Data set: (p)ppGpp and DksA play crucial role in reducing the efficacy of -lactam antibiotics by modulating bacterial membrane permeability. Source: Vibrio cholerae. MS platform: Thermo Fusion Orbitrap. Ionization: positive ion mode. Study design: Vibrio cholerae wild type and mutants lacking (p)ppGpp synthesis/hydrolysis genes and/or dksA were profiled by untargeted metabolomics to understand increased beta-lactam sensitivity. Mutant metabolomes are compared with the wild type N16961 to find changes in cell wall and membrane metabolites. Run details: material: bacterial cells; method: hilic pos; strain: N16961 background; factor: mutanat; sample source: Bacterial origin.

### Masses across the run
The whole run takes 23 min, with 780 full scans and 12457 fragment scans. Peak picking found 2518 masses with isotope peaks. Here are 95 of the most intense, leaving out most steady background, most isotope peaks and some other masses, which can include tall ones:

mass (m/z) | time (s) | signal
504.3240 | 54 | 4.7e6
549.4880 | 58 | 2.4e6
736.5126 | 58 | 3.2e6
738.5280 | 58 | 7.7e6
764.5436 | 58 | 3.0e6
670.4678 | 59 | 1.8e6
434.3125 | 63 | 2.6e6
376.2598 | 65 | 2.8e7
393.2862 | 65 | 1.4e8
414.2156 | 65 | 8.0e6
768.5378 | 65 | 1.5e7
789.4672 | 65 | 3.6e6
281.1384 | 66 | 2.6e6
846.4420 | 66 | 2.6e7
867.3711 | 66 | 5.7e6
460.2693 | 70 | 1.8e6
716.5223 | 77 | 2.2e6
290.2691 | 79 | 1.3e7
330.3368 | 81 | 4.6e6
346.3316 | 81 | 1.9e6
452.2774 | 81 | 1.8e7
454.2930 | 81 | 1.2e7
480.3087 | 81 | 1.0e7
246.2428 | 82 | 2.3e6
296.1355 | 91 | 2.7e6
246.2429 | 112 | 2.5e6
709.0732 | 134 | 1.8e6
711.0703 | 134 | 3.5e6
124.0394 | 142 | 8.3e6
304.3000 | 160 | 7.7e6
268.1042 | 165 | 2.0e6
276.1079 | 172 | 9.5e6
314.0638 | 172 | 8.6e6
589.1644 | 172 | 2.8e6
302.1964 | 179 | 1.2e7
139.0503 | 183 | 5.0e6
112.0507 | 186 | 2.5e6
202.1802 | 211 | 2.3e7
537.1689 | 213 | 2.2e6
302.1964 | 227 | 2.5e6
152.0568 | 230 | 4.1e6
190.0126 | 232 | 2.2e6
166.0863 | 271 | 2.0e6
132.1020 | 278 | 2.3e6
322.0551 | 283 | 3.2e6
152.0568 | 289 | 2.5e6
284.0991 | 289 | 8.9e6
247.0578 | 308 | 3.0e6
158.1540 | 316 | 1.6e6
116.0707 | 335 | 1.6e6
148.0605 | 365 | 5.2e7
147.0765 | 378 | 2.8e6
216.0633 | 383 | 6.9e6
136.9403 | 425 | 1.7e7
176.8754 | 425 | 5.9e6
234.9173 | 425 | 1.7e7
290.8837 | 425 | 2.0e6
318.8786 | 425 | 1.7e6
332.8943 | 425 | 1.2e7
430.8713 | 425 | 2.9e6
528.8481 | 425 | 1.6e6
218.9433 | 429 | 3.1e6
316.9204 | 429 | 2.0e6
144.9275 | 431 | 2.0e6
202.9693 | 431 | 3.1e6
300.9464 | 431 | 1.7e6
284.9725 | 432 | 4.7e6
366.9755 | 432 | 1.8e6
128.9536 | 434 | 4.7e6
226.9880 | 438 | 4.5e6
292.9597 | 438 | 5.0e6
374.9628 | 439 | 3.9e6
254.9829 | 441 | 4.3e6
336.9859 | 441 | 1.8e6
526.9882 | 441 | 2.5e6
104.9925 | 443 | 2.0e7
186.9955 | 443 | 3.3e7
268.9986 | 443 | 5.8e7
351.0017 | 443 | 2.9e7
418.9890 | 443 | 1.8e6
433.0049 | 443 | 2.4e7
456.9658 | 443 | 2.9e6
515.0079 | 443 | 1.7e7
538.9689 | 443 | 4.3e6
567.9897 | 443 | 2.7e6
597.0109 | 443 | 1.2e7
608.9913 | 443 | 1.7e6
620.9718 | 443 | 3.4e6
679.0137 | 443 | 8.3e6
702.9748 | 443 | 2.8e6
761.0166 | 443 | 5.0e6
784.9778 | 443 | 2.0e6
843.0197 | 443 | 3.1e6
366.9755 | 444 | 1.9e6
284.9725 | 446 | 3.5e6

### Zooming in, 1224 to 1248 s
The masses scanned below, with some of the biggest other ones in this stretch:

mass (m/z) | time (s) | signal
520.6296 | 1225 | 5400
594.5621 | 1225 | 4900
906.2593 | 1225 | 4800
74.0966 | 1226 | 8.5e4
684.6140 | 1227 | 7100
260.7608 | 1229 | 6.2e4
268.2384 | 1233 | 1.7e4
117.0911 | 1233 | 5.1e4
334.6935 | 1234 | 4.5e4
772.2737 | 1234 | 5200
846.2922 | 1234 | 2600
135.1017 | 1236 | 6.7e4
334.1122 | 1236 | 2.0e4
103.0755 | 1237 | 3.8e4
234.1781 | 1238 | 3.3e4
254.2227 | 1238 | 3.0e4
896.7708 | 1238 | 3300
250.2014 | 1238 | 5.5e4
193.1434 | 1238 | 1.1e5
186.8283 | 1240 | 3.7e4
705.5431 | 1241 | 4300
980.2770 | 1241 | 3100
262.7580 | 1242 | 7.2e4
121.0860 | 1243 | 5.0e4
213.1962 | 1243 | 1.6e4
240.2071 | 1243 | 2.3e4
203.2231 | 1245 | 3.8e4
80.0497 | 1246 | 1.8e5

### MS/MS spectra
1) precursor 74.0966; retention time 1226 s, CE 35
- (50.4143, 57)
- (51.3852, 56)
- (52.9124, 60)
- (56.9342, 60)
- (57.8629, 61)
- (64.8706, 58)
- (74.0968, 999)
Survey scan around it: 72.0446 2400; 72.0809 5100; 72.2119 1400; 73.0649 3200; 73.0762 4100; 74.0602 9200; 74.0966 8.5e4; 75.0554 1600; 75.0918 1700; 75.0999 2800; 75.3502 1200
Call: Best ion formula, uncertain: C4H12N+. This scan alone may not settle the call.

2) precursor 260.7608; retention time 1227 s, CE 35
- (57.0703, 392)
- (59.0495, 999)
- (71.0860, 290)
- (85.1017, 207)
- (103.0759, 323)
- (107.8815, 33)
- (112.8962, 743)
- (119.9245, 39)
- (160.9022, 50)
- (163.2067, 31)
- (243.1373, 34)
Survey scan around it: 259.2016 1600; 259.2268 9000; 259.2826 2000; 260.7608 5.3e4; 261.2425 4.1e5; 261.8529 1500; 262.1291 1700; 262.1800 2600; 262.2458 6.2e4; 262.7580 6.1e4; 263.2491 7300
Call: No annotation. The spectrum may be mixed.

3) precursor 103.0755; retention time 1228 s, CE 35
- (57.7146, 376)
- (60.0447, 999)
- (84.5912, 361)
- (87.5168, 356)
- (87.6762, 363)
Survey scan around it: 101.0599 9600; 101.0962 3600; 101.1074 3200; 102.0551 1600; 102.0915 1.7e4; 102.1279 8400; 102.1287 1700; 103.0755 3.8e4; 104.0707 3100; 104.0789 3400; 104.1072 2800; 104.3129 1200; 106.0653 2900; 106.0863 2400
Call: The ion is C5H11O2+. This scan alone may not settle the call. Much of the strong signal is not assigned to this ion.

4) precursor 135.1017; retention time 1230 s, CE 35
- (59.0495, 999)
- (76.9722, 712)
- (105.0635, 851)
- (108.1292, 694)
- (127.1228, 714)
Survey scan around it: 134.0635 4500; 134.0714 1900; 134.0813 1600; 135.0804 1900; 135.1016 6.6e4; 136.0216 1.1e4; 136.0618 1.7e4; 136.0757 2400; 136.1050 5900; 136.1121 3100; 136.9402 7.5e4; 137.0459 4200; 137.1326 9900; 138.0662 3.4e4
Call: Ion C6H15O3+, likely [M+H]+ of C6H14O3; structure open. Much of the strong signal is not assigned to this ion.

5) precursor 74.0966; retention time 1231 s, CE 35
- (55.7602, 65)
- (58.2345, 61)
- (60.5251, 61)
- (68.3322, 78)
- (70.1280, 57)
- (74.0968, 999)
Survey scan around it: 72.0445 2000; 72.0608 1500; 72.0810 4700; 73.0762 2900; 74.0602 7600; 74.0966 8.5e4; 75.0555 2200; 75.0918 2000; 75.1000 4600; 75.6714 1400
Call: Best ion formula, uncertain: C4H12N+. This scan alone may not settle the call.

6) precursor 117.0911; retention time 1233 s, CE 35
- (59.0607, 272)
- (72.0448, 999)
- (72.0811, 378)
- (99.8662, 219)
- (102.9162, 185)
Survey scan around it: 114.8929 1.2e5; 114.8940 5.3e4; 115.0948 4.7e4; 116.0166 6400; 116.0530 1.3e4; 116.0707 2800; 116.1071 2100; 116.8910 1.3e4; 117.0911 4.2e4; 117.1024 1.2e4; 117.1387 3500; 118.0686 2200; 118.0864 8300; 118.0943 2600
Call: Ion C6H13O2+, likely [M+H]+ of C6H12O2; structure open. Much of the strong signal is not assigned to this ion.

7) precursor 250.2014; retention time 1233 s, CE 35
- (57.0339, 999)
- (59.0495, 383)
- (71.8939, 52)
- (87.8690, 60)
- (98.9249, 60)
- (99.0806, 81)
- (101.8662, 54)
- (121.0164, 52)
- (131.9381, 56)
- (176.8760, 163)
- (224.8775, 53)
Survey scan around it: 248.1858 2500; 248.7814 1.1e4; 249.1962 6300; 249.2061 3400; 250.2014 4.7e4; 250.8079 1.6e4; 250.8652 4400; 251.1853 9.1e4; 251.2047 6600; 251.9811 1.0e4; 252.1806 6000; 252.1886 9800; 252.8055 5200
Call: Best ion formula, uncertain: C12H28NO4+.
Peak assignments:
99.0806 = C6H11O+
59.0495 = C3H7O+
57.0339 = C3H5O+
Candidates for C12H24O4 [M+NH4]+, with the chance of each:
0.31 C=CCOCC(C)OCC(C)OCC(C)O
0.05 2-[2-(2-prop-2-enoxypropoxy)propoxy]propan-1-ol, C=CCOC(C)COC(C)COC(C)CO
0.64 something else

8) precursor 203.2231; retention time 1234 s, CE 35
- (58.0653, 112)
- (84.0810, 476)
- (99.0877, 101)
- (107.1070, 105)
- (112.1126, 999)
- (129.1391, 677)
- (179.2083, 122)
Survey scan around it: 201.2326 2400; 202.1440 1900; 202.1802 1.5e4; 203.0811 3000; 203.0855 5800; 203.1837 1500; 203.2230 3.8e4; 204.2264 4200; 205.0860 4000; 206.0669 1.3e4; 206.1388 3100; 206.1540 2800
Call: C10H26N4, seen as [M+H]+; assigned to Spermine, NCCCNCCCCNCCCN.

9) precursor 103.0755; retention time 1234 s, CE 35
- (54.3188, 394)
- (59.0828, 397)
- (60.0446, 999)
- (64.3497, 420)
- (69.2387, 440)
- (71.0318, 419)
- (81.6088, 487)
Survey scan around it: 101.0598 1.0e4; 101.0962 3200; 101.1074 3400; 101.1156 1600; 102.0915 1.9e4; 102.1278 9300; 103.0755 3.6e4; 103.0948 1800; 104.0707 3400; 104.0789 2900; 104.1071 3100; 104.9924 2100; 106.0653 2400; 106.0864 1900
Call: Ion C5H11O2+, likely [M+H]+ of C5H10O2; structure open. Much of the strong signal is not assigned to this ion.

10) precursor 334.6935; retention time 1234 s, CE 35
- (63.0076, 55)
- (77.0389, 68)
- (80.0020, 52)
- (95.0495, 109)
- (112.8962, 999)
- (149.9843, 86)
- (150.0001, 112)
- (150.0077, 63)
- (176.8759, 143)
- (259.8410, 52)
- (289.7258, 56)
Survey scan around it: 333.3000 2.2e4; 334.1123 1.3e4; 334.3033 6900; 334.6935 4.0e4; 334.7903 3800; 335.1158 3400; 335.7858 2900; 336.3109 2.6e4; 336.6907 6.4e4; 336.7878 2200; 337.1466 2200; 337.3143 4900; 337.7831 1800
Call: Reads as inorganic or metal-containing ion.

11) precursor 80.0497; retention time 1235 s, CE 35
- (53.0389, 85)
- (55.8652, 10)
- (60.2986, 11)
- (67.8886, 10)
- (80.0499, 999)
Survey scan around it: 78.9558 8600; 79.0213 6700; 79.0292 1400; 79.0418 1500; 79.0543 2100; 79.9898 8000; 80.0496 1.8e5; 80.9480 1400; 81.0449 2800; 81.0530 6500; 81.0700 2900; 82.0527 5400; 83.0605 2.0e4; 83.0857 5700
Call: The ion is C5H6N+. This scan alone may not settle the call.
Peak assignments:
80.0499 = C5H6N+ precursor
53.0389 = C4H5+ (HCN lost)

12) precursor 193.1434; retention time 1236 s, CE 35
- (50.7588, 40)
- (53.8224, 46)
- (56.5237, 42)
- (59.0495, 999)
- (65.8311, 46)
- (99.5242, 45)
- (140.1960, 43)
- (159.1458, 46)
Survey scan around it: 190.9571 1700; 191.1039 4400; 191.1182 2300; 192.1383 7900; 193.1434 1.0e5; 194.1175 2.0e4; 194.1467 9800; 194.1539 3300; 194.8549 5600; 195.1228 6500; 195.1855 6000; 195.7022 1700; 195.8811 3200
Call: The ion is C9H21O4+. This scan alone may not settle the call.
Peak assignments:
59.0495 = C3H7O+

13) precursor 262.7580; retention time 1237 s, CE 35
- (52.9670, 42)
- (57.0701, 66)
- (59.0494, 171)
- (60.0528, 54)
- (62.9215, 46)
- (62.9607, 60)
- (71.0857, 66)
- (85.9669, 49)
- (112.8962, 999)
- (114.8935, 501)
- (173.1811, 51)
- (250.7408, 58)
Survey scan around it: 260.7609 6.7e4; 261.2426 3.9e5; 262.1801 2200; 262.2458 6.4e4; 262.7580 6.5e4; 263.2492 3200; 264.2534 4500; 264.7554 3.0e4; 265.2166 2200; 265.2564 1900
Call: Reads as inorganic or metal-containing ion. This scan alone may not settle the call. The spectrum may be mixed.

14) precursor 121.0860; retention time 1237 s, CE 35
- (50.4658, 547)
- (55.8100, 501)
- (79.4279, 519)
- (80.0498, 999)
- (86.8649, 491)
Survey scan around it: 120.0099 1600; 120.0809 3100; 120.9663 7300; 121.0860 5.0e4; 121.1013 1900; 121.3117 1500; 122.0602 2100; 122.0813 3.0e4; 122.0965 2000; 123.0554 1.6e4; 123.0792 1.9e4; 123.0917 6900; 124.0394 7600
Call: Best ion formula, uncertain: C5H13O3+. This scan alone may not settle the call. Much of the strong signal is not assigned to this ion.

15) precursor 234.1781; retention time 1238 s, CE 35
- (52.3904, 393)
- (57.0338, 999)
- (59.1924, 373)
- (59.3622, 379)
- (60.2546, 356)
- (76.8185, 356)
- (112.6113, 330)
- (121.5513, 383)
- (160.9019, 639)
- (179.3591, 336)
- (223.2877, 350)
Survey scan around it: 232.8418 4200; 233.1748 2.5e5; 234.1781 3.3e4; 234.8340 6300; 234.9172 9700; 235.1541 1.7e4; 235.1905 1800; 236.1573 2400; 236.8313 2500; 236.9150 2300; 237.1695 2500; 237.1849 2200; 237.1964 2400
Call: The ion is C12H25O4+. What was isolated is the M+1 isotope of that ion.

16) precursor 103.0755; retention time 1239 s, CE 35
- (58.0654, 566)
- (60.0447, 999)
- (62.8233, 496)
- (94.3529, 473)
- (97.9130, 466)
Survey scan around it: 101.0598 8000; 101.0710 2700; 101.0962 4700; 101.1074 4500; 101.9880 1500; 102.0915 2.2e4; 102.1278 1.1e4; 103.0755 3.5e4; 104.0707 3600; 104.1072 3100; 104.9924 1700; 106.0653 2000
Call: Ion C5H11O2+, likely [M+H]+ of C5H10O2; structure open. Much of the strong signal is not assigned to this ion.

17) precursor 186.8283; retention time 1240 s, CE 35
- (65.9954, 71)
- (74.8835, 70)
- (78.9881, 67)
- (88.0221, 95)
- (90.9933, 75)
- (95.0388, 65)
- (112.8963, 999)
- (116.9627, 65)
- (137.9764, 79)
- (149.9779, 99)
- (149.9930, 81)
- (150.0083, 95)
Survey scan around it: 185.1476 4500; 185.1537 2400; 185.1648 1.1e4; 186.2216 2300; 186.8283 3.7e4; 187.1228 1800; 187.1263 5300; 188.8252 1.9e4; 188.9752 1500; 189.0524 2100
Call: Reads as inorganic or metal-containing ion.

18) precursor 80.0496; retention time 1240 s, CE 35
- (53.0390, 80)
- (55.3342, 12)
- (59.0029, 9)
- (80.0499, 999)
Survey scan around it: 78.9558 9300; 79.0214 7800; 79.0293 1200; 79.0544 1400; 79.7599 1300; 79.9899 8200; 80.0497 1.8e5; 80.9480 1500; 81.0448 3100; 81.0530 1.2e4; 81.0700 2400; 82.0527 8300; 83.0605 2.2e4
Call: The ion is C5H6N+. This scan alone may not settle the call.
Peak assignments:
80.0499 = C5H6N+ precursor
53.0390 = C4H5+ (HCN lost)

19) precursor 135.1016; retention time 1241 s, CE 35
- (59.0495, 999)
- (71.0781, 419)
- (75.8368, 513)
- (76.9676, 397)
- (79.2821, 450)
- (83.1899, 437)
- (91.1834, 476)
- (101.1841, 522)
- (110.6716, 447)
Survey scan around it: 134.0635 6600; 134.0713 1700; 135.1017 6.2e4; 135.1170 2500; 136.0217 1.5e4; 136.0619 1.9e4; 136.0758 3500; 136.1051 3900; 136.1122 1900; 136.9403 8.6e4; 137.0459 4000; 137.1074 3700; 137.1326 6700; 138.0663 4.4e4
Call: Ion C6H15O3+, likely [M+H]+ of C6H14O3; structure open. Much of the strong signal is not assigned to this ion.

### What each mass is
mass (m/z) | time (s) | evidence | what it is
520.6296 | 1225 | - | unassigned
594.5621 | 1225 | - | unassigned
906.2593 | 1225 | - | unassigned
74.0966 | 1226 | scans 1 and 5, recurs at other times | tentatively C4H12N+ (perhaps background, or a peak's tail)
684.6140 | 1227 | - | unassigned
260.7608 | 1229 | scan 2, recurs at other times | unassigned (perhaps background, or a peak's tail)
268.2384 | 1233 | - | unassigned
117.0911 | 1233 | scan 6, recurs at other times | probably C6H12O2 [M+H]+ (the spectrum may be mixed) (perhaps background, or a peak's tail)
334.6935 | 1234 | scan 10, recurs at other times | probably an inorganic or metal-containing ion (perhaps background, or a peak's tail)
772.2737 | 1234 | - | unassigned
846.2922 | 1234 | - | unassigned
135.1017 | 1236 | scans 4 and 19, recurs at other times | probably C6H14O3 [M+H]+ (the spectrum may be mixed) (perhaps background, or a peak's tail)
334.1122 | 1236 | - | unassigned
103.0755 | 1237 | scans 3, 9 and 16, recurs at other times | probably C5H10O2 [M+H]+ (the spectrum may be mixed) (perhaps background, or a peak's tail)
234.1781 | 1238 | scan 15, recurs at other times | perhaps an isotope peak of C12H25O4+ (perhaps background, or a peak's tail)
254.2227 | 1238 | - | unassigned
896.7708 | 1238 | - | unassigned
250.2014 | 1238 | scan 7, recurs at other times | tentatively C12H28NO4+ (perhaps background, or a peak's tail)
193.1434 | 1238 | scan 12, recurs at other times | probably C9H21O4+ (perhaps background, or a peak's tail)
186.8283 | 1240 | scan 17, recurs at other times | probably an inorganic or metal-containing ion (perhaps background, or a peak's tail)
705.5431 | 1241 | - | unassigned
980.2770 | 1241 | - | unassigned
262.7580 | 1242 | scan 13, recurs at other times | probably an inorganic or metal-containing ion (perhaps background, or a peak's tail)
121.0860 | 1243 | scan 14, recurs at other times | tentatively C5H13O3+ (the spectrum may be mixed) (perhaps background, or a peak's tail)
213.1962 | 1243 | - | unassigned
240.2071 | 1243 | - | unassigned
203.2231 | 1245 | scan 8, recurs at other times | likely Spermine, C10H26N4 [M+H]+ (perhaps background, or a peak's tail)
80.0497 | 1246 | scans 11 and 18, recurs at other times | probably C5H6N+ (perhaps background, or a peak's tail)